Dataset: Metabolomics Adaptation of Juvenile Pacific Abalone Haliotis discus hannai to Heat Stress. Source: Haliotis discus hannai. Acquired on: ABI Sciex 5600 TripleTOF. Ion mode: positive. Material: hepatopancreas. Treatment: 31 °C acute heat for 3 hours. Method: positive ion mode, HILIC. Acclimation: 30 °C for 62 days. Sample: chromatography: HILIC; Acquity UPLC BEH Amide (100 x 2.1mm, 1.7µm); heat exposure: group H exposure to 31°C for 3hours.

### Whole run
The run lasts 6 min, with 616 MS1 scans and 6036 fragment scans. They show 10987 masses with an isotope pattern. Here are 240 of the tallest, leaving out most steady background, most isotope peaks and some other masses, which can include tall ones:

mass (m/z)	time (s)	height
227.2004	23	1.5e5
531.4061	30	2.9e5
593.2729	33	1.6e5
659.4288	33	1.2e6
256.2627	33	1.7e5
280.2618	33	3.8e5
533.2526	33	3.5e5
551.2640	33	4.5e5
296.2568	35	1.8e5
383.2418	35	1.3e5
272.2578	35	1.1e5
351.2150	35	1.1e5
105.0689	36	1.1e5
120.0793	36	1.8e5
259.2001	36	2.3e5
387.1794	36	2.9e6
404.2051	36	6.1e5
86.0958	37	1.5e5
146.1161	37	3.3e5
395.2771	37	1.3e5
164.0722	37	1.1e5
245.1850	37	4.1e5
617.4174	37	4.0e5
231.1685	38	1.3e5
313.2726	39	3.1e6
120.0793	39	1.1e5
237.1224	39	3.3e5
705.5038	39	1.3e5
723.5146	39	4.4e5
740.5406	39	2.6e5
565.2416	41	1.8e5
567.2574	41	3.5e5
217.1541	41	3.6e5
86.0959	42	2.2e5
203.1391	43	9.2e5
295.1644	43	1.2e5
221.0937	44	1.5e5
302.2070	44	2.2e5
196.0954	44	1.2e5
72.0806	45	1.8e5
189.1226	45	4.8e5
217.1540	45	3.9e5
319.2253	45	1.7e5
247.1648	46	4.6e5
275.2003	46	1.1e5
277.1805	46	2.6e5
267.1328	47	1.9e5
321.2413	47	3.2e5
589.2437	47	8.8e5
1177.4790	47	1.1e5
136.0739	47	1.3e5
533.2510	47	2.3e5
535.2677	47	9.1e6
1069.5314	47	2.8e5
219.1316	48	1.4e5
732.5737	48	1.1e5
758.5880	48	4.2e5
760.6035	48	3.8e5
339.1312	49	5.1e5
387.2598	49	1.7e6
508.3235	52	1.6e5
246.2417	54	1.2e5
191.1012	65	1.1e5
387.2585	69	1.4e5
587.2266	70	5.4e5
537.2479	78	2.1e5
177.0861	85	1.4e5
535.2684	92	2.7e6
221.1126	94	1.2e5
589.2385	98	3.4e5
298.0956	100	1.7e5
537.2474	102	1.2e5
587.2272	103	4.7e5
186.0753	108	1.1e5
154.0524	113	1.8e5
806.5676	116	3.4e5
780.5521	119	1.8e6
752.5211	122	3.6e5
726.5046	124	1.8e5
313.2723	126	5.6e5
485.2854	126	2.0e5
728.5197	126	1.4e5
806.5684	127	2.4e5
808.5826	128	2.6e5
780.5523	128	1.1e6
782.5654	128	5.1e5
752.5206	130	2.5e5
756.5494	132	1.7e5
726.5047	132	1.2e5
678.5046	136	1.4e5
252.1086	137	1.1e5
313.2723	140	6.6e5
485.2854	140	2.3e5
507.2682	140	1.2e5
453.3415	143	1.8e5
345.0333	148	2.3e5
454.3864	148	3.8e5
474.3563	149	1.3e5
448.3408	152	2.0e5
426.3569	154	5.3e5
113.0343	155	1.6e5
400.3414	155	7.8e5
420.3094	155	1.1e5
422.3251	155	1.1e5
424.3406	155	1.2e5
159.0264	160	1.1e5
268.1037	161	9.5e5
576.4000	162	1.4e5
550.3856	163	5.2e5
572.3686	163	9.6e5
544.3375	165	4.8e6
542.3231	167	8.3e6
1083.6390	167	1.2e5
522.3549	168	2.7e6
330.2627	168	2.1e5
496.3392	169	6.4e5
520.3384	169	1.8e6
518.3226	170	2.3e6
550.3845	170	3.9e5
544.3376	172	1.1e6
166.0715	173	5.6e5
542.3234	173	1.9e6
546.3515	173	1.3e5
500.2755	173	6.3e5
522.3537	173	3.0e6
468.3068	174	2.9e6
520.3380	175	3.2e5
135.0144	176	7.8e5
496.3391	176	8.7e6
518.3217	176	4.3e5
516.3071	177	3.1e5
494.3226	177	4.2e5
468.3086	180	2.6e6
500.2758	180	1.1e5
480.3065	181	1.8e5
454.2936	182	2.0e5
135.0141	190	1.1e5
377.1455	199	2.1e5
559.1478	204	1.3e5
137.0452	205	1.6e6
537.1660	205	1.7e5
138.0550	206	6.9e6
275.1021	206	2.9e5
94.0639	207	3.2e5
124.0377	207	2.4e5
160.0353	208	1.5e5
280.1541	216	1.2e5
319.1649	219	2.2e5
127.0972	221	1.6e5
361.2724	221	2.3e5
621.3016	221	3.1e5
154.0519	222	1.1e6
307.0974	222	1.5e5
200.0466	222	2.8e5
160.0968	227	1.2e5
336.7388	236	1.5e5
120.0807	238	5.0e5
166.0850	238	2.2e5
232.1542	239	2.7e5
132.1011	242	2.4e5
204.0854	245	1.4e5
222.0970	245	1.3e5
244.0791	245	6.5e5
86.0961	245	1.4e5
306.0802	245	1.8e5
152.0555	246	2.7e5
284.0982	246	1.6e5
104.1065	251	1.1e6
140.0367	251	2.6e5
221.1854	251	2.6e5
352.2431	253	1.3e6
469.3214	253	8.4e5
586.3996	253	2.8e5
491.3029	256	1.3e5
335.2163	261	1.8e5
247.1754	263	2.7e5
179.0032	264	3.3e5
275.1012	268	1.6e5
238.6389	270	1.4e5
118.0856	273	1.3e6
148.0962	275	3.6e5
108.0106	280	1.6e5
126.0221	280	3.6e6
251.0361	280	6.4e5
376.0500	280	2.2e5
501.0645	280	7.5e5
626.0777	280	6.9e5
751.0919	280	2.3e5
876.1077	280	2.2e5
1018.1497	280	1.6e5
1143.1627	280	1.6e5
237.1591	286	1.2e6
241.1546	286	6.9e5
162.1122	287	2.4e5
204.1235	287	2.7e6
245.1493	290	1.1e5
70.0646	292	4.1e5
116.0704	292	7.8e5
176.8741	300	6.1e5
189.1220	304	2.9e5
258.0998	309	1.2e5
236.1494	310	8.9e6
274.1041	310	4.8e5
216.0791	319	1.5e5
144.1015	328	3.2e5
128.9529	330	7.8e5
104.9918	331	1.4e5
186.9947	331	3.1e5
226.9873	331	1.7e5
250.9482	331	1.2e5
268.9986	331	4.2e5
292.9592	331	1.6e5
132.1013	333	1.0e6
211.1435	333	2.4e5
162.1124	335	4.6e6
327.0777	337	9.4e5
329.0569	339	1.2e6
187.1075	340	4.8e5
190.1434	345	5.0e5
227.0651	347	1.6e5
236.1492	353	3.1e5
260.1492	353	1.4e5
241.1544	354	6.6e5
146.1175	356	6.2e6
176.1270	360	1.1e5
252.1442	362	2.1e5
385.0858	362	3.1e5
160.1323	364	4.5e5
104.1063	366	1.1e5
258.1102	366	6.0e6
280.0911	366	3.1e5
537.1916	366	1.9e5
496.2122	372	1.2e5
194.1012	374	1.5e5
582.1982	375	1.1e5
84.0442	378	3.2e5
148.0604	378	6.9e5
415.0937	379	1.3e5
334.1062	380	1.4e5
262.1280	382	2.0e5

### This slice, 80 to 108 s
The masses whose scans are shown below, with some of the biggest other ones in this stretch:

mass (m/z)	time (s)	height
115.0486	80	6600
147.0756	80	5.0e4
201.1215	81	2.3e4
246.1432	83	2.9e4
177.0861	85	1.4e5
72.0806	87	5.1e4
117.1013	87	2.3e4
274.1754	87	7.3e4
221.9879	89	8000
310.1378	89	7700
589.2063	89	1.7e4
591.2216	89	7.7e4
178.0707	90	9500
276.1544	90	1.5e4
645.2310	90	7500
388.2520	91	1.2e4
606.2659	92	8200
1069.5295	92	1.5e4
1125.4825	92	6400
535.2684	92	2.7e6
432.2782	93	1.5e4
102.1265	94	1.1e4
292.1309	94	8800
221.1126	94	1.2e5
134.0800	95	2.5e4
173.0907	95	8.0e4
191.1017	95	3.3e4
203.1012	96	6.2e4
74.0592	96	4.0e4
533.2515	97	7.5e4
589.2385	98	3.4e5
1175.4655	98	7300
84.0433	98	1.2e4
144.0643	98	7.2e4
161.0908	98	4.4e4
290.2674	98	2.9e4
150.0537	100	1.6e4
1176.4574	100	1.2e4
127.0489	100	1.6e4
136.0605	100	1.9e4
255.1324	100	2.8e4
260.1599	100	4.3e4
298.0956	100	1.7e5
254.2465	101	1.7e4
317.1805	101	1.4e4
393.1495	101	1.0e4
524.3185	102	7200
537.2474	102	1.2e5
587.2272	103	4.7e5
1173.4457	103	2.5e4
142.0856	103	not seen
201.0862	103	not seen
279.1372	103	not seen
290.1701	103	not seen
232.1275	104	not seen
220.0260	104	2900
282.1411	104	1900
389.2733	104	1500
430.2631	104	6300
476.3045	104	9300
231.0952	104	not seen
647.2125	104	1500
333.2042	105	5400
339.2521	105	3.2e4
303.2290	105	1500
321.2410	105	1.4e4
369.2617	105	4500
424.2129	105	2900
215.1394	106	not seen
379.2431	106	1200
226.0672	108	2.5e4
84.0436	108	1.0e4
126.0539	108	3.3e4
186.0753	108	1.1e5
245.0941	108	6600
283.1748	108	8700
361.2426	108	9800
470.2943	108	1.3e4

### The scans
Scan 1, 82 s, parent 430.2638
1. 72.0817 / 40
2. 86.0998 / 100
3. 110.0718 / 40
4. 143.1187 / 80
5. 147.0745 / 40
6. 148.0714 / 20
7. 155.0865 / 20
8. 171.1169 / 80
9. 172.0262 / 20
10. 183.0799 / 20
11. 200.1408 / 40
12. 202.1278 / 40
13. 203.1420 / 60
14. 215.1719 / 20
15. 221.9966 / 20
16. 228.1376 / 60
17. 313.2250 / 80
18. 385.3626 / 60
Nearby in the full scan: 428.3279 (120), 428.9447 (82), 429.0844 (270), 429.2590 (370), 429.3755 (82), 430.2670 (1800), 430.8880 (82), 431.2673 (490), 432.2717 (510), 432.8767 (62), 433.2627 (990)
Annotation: Ion formula probably C19H36N5O6+. The call may need more than this one scan. Estimated probability 0.79.

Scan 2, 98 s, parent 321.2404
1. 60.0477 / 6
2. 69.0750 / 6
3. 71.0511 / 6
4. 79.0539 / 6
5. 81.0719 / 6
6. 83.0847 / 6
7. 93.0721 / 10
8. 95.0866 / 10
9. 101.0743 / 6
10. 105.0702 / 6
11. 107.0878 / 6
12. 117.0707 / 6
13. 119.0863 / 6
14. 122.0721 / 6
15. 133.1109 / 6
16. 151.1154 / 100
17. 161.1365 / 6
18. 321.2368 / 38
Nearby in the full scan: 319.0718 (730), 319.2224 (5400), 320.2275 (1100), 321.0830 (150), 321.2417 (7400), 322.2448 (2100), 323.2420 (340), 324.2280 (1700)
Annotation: Fragments: 95.0866 C7H11+, 93.0721 C7H9+. Ion formula probably C20H33O3+. Much of the strong signal is not assigned to this ion.

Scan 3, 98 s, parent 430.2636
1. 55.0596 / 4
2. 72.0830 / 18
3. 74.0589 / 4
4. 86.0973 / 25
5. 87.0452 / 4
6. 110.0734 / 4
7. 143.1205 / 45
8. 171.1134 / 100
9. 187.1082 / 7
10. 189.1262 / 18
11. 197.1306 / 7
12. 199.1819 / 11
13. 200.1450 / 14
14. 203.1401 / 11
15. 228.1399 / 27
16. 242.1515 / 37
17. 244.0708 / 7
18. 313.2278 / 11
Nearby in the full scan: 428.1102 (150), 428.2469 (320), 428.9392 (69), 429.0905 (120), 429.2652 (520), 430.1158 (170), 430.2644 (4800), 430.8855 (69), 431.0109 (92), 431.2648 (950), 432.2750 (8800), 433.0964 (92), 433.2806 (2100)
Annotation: Ion formula probably C19H36N5O6+. The call may need more than this one scan. Estimated probability 0.73.

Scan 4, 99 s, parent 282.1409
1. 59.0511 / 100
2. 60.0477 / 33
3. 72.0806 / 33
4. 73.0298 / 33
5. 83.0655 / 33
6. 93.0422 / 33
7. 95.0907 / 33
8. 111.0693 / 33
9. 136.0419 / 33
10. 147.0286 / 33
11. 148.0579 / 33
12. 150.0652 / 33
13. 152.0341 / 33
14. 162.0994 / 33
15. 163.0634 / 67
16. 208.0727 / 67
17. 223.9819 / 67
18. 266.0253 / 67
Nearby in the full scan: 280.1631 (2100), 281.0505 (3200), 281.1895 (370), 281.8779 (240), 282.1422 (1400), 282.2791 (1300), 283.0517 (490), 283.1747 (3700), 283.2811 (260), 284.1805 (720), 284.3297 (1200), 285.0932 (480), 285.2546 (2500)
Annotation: C11H21N3NaO4+; most likely C11H21N3O4 as [M+Na]+. No structure assigned. Estimated probability 0.93. Class: Carboxylic acids and derivatives. This ion alone may not settle the call.

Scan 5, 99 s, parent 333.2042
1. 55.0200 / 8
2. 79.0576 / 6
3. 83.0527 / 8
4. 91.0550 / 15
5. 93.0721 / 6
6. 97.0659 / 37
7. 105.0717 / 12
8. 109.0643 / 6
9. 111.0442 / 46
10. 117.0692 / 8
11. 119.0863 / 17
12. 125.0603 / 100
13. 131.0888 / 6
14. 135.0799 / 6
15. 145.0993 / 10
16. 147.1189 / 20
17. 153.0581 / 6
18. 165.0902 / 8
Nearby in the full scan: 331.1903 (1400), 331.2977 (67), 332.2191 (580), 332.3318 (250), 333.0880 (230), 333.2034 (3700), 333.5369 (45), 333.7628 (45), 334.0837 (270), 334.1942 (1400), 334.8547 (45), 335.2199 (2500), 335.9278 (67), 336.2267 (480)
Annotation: Assigned ions: 125.0603 C7H9O2+, 111.0442 C6H7O2+, 97.0659 C6H9O+. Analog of 21-hydroxyprogesterone64-85-7 (CC12CCC(=O)C=C1CCC1C2CCC2(C)C(C(=O)CO)CCC12); mass difference +1.9793, +O -CH2. Formula C20H28O4, [M+H]+. The formula is firmer than the structure.

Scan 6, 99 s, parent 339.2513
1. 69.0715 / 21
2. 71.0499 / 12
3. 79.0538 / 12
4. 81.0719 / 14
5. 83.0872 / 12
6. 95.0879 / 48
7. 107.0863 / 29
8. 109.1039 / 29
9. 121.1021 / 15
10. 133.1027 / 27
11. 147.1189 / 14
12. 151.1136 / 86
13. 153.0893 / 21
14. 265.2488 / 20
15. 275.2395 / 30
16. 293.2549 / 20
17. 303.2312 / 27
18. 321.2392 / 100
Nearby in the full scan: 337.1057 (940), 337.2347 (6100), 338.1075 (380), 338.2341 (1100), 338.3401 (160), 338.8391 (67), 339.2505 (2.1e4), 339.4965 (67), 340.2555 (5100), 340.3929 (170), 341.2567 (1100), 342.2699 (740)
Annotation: Fragment formulas: 275.2395 C19H31O+, 151.1136 C10H15O+, 133.1027 C10H13+, 107.0863 C8H11+. C20H35O4+; most likely C20H34O4 as [M+H]+. No structure assigned. Estimated probability 0.78.

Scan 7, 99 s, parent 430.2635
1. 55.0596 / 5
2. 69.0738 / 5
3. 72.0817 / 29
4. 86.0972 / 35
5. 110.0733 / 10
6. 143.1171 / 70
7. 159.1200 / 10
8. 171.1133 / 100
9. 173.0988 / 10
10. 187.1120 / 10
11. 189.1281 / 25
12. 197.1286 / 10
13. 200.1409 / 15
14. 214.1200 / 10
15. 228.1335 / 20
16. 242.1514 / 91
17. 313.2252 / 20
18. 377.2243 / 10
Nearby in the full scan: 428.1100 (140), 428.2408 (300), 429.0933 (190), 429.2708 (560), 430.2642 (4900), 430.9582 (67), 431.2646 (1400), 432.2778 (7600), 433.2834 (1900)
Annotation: Ion formula probably C19H36N5O6+. The call may need more than this one scan. Estimated probability 0.73.

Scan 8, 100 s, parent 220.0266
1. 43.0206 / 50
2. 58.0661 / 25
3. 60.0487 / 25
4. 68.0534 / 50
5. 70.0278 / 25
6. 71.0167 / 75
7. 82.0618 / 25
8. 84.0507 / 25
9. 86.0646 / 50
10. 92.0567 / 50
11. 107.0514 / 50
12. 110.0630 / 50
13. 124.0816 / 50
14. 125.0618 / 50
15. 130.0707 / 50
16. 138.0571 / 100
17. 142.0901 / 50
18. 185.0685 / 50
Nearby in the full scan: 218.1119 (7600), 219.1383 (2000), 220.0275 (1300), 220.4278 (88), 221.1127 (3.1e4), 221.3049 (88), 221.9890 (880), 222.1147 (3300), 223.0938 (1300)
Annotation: Fragments with one fitting formula: 70.0278 C3H4NO+, 58.0661 C3H8N+.

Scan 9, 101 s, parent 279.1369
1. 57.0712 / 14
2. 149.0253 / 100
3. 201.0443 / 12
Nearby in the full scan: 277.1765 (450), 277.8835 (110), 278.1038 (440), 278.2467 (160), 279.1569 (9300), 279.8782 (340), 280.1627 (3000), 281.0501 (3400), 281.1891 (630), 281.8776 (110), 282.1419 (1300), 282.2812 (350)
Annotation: Ranked ion formulas (unconfirmed): C11H23N2O4S+, score 0.13. Fragments with one fitting formula: 57.0712 C4H9+.

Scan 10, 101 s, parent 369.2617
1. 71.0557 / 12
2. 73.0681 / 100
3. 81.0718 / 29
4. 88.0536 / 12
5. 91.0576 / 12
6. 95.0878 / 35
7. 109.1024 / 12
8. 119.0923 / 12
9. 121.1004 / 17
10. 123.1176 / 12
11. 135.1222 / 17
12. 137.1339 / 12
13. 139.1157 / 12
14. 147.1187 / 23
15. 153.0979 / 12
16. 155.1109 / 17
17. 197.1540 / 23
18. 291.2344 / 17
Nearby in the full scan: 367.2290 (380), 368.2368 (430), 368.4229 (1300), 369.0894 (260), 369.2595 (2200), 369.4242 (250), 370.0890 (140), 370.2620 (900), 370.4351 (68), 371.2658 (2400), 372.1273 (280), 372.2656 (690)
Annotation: Fragments with one fitting formula: 147.1187 C11H15+, 137.1339 C10H17+, 109.1024 C8H13+, 95.0878 C7H11+, 81.0718 C6H9+.

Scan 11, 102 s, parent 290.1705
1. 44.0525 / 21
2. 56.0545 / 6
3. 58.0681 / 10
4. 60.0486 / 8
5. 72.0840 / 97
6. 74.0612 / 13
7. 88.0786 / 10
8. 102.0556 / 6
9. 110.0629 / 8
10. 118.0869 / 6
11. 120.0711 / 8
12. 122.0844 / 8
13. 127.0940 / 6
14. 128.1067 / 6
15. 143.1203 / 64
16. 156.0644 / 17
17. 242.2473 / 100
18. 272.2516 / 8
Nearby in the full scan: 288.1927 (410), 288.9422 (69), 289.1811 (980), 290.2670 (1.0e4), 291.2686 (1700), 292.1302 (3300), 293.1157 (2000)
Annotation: Assigned product ions: 143.1203 C7H15N2O+, 74.0612 C3H8NO+. C12H24N3O5+; most likely C12H23N3O5 as [M+H]+. No structure assigned. Much of the strong signal is not assigned to this ion.

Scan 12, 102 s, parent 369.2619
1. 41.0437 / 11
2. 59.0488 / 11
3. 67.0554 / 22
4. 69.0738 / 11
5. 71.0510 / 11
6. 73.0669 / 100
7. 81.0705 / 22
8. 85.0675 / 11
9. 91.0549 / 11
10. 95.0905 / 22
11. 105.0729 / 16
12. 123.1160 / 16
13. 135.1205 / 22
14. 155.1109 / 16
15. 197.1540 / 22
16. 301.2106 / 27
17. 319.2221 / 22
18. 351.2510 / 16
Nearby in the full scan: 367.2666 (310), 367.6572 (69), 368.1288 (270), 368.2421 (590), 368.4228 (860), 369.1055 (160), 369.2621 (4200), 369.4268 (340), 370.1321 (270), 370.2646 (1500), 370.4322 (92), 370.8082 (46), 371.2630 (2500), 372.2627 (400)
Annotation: Fragments with one fitting formula: 81.0705 C6H9+, 73.0669 C4H9O+, 71.0510 C4H7O+, 67.0554 C5H7+, 59.0488 C3H7O+.

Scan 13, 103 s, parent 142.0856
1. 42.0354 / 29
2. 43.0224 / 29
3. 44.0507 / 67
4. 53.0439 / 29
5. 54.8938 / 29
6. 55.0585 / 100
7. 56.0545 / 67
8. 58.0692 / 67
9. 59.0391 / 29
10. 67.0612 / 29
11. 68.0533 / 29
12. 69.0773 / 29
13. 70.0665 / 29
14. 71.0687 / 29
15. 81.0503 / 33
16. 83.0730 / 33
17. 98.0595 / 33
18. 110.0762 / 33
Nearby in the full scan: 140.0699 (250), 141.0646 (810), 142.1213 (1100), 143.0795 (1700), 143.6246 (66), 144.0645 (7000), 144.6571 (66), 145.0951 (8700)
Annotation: Fragments: 98.0595 C5H8NO+, 44.0507 C2H6N+, 42.0354 C2H4N+. Ion formula probably C7H12NO2+. Much of the strong signal is not assigned to this ion.

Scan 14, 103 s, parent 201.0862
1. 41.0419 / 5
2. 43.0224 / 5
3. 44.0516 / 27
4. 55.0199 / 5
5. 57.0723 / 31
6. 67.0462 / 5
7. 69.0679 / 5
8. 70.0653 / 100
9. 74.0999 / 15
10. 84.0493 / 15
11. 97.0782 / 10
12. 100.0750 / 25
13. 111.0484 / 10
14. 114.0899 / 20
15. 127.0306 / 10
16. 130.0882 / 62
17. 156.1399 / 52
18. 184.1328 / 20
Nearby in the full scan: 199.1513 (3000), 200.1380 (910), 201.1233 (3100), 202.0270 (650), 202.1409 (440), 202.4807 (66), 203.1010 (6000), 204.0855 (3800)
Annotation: Fragments with one fitting formula: 70.0653 C4H8N+. Commonly read as 70.0653 (proline immonium), though other structures fit.

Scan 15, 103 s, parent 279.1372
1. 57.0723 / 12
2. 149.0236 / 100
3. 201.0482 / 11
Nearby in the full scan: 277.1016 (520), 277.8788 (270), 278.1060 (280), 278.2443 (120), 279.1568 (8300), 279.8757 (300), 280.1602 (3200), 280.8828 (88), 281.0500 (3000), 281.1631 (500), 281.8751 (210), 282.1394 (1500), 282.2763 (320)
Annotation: Ranked ion formulas (unconfirmed): C11H23N2O4S+, score 0.21.

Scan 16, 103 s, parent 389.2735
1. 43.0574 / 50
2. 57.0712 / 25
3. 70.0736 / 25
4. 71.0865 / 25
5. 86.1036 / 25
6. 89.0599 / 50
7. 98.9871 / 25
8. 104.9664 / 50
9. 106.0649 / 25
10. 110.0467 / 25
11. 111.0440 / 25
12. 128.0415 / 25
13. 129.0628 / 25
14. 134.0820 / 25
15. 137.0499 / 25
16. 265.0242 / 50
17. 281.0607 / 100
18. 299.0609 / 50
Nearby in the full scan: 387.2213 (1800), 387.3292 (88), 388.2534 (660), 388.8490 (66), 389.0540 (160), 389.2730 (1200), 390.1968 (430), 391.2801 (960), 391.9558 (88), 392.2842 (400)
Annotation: Fragments with one fitting formula: 134.0820 C5H12NO3+, 89.0599 C4H9O2+, 71.0865 C5H11+, 57.0712 C4H9+. Commonly read as 89.0599 (polyethylene glycol unit), though other structures fit.

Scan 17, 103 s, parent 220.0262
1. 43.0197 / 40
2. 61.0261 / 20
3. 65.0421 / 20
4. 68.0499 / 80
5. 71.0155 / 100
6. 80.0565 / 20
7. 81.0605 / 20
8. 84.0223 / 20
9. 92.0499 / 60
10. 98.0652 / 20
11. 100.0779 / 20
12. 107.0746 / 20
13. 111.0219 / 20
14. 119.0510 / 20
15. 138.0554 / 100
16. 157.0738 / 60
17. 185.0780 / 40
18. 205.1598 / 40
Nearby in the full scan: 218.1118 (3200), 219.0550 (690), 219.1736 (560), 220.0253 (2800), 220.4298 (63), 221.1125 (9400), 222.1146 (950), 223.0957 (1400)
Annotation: No confident match or formula.

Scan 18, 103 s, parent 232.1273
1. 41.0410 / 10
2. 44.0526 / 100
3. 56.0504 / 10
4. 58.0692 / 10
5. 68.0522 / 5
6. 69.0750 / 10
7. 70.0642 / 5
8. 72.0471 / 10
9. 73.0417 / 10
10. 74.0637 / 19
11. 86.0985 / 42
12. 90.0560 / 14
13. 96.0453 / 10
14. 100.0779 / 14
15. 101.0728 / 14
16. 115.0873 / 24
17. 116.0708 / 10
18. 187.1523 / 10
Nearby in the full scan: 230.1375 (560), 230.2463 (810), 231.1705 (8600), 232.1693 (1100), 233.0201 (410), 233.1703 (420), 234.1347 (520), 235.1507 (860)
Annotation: Fragments with one fitting formula: 116.0708 C5H10NO2+, 90.0560 C3H8NO2+.

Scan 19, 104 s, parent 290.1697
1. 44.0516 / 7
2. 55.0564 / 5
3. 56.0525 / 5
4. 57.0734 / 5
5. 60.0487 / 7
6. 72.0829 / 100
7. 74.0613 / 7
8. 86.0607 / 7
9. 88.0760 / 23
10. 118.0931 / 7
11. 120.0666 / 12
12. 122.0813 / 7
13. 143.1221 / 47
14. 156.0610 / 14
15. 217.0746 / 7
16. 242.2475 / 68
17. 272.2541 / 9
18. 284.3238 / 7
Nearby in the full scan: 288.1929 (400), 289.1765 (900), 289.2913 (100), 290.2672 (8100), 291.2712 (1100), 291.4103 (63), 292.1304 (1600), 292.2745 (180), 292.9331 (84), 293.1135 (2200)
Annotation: Fragments: 122.0813 C4H12NO3+, 120.0666 C4H10NO3+, 88.0760 C4H10NO+, 86.0607 C4H8NO+, 74.0613 C3H8NO+, 72.0829 C4H10N+. C12H24N3O5+; most likely C12H23N3O5 as [M+H]+. No structure assigned. Estimated probability 0.95.

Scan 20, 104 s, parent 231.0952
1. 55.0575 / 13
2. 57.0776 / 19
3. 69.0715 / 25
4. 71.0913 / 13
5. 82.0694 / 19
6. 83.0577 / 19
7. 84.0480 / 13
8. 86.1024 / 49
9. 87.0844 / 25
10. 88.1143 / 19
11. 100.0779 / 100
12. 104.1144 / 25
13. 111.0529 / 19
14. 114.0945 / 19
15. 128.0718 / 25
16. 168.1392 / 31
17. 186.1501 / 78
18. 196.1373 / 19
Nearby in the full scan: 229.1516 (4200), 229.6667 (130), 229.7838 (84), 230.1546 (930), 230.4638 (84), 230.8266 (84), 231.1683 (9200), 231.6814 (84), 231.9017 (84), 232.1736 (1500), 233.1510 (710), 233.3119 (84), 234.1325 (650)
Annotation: Fragments with one fitting formula: 100.0779 C5H10NO+, 88.1143 C5H14N+.

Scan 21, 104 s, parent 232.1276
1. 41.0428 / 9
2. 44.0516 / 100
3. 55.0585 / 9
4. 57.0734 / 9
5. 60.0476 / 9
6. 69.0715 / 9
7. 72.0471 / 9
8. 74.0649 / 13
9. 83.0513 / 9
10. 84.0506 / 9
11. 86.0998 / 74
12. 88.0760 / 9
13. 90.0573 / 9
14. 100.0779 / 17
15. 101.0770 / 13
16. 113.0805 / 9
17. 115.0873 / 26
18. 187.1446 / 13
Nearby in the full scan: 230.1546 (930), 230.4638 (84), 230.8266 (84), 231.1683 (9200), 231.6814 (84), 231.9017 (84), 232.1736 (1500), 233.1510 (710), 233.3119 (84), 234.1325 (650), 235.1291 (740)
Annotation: Ion formula probably C9H18N3O4+. This ion alone may not settle the call. Much of the strong signal is not assigned to this ion.

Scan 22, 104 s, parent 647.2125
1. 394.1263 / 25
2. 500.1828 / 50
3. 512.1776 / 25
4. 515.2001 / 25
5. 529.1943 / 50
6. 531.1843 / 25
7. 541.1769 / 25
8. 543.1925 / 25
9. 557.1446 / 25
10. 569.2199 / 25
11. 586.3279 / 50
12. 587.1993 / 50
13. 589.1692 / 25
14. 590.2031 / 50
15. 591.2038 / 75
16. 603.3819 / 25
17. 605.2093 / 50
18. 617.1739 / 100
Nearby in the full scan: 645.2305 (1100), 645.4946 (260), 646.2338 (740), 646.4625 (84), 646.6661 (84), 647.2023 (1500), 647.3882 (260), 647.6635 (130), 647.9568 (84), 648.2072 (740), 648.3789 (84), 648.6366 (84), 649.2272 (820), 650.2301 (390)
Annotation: Neutral losses: C2H2O to 605.2093, C2H4O2 to 587.1993.

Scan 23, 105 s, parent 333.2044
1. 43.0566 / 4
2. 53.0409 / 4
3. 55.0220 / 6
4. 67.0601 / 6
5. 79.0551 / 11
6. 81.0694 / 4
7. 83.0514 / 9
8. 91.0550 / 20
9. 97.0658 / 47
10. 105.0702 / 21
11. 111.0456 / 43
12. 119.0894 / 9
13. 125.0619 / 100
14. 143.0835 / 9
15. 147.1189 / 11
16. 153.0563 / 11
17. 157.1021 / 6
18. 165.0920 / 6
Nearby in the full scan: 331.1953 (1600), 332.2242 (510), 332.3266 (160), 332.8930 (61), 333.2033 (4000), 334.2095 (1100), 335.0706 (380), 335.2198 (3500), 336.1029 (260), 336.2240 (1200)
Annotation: Fragment formulas: 125.0619 C7H9O2+, 111.0456 C6H7O2+, 97.0658 C6H9O+. C20H29O4+; most likely C20H28O4 as [M+H]+. No structure assigned. Estimated probability 0.74.

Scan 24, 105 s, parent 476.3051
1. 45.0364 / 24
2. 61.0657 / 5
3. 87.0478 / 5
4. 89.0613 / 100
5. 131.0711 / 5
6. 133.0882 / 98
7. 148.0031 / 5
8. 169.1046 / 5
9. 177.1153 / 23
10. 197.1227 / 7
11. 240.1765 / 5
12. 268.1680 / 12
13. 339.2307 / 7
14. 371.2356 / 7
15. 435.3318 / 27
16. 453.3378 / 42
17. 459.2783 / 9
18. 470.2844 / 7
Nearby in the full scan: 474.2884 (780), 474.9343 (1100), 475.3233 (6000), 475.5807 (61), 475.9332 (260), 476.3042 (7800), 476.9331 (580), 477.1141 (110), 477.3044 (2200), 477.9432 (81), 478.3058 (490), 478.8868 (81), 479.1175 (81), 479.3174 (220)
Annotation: Peaks explained: 133.0882 C6H13O3+, 89.0613 C4H9O2+. Ion formula probably C20H46NO11+. Estimated probability 0.75. Class: Organooxygen compounds.

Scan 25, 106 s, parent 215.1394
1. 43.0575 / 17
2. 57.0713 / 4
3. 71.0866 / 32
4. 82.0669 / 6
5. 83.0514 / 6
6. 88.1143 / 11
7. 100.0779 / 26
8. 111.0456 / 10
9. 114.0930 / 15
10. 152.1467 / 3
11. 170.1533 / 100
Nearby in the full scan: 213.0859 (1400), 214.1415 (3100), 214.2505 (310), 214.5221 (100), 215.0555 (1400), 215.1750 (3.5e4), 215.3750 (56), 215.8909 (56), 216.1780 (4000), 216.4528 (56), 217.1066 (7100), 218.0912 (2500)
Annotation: Peaks explained: 114.0930 C6H12NO+, 100.0779 C5H10NO+, 88.1143 C5H14N+, 71.0866 C5H11+. Ion formula probably C10H19N2O3+. Much of the strong signal is not assigned to this ion.

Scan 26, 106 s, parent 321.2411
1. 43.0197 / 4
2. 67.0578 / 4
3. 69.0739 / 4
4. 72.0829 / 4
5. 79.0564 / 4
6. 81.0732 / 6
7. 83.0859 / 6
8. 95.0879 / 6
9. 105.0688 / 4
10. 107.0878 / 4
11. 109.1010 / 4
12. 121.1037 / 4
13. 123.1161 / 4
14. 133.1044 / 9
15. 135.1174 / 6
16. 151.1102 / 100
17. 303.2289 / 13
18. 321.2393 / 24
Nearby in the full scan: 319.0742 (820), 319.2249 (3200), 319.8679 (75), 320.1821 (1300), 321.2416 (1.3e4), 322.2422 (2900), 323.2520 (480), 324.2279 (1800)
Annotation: Comes out with scan 6, and together they fit one molecule, C20H34O4, as [M+H]+ there and [M+H-H2O]+ here. The ion is then C20H33O3+.

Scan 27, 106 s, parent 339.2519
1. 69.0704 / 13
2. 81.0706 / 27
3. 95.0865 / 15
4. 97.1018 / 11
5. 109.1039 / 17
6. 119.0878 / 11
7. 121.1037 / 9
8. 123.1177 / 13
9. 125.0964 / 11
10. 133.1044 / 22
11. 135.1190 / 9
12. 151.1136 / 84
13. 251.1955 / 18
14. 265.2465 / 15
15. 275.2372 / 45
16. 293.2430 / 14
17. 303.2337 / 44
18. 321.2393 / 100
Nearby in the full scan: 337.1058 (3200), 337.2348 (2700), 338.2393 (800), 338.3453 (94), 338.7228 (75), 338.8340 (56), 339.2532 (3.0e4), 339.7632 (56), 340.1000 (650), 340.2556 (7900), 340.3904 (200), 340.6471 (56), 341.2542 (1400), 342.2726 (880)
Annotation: Assigned ions: 275.2372 C19H31O+, 151.1136 C10H15O+. C20H35O4+; most likely C20H34O4 as [M+H]+. No structure assigned. Estimated probability 0.77.

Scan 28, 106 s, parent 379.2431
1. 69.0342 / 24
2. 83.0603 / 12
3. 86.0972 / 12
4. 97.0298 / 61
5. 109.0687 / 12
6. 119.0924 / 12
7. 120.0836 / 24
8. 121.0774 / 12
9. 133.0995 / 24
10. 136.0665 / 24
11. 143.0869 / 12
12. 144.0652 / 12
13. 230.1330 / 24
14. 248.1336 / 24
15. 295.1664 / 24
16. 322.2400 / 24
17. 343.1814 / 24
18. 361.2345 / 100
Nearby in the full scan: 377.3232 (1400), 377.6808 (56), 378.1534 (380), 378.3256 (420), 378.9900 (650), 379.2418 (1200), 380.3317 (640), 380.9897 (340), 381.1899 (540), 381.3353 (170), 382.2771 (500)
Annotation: Ranked ion formulas (unconfirmed): C17H35N2O7+, score 0.50. Neutral losses: H2O to 361.2345. Fragments with one fitting formula: 143.0869 C11H11+, 86.0972 C5H12N+.

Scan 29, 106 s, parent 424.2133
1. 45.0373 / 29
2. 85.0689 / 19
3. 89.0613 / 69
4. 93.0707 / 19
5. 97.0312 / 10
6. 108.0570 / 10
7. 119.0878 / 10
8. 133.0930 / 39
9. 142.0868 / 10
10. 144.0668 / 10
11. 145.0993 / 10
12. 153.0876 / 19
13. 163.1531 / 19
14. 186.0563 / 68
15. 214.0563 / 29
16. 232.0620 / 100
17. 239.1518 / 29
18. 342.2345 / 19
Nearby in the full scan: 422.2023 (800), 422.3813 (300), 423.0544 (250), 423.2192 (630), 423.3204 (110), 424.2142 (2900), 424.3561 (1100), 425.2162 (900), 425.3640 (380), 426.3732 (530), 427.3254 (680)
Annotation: Fragments with one fitting formula: 144.0668 C6H10NO3+, 93.0707 C7H9+, 89.0613 C4H9O2+. Commonly read as 89.0613 (polyethylene glycol unit), though other structures fit.

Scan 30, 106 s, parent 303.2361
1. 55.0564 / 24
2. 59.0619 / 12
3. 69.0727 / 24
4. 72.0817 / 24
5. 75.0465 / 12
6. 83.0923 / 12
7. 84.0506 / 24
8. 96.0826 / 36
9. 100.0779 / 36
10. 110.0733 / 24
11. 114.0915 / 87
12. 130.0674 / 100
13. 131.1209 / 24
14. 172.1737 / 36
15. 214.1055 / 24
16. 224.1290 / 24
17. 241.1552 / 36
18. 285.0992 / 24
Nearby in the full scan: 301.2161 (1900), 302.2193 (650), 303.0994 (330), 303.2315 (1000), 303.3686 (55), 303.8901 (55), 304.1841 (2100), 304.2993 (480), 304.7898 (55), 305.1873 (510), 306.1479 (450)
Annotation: Fragments with one fitting formula: 100.0779 C5H10NO+, 96.0826 C6H10N+, 72.0817 C4H10N+, 59.0619 C2H7N2+.

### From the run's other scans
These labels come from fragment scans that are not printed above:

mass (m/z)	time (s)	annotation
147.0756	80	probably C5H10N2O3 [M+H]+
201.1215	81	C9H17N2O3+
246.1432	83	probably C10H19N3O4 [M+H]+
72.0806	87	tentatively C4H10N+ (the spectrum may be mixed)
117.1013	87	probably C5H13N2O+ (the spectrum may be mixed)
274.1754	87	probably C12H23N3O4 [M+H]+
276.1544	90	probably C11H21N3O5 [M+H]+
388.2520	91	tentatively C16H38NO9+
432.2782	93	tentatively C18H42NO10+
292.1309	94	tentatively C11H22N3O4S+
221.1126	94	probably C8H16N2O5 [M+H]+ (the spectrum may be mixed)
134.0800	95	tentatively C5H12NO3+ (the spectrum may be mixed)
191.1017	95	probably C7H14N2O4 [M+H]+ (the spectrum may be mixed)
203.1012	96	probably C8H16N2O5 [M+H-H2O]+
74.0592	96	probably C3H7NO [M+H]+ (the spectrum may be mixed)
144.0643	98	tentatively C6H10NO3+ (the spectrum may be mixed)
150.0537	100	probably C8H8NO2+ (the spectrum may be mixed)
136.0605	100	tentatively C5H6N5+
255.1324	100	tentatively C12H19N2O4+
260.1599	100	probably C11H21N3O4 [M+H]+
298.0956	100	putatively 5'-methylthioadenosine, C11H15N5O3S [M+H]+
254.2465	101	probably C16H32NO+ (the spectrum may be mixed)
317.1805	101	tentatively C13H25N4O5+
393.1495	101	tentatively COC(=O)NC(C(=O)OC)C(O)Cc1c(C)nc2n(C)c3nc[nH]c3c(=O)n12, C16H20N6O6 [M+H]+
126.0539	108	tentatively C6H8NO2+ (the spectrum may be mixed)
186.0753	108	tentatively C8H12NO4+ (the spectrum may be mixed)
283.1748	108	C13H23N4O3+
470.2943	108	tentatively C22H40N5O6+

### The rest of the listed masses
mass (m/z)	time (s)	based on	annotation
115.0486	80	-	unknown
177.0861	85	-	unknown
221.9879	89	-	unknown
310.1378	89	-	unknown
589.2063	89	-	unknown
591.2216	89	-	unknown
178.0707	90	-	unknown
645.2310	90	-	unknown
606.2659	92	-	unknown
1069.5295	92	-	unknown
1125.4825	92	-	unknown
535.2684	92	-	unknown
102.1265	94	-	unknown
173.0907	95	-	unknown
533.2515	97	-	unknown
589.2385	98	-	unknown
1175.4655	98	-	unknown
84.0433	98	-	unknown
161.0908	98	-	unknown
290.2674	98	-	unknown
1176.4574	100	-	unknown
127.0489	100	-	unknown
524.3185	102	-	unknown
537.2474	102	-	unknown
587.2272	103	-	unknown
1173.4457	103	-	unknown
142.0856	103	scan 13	tentatively C7H12NO2+ (the spectrum may be mixed) (not in the survey scan, so doubtful)
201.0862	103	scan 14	unknown
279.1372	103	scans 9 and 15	unknown
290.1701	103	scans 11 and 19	probably C12H23N3O5 [M+H]+ (the spectrum may be mixed) (not in the survey scan, so doubtful)
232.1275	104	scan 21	tentatively C9H18N3O4+ (the spectrum may be mixed) (not in the survey scan, so doubtful)
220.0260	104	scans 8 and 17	unknown
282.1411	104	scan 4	probably C11H21N3O4 [M+Na]+
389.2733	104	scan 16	unknown
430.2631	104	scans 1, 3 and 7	tentatively C19H36N5O6+
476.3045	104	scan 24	tentatively C20H46NO11+
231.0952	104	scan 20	unknown
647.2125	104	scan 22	unknown
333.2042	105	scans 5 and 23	probably C20H28O4 [M+H]+
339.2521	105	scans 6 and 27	probably C20H34O4 [M+H]+
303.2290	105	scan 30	unknown
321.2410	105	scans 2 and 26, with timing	probably [M+H-H2O]+ of the molecule that gives 339.2521 (C20H34O4)
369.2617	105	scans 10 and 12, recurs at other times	unknown (perhaps background, or a peak's tail)
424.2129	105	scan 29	unknown
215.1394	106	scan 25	tentatively C10H19N2O3+ (the spectrum may be mixed) (not in the survey scan, so doubtful)
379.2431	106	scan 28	unknown
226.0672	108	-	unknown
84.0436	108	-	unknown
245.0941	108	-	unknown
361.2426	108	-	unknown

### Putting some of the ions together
- At 105 s, 2 masses probably come from one molecule, C20H34O4: 339.2521 [M+H]+ and 321.2410 [M+H-H2O]+.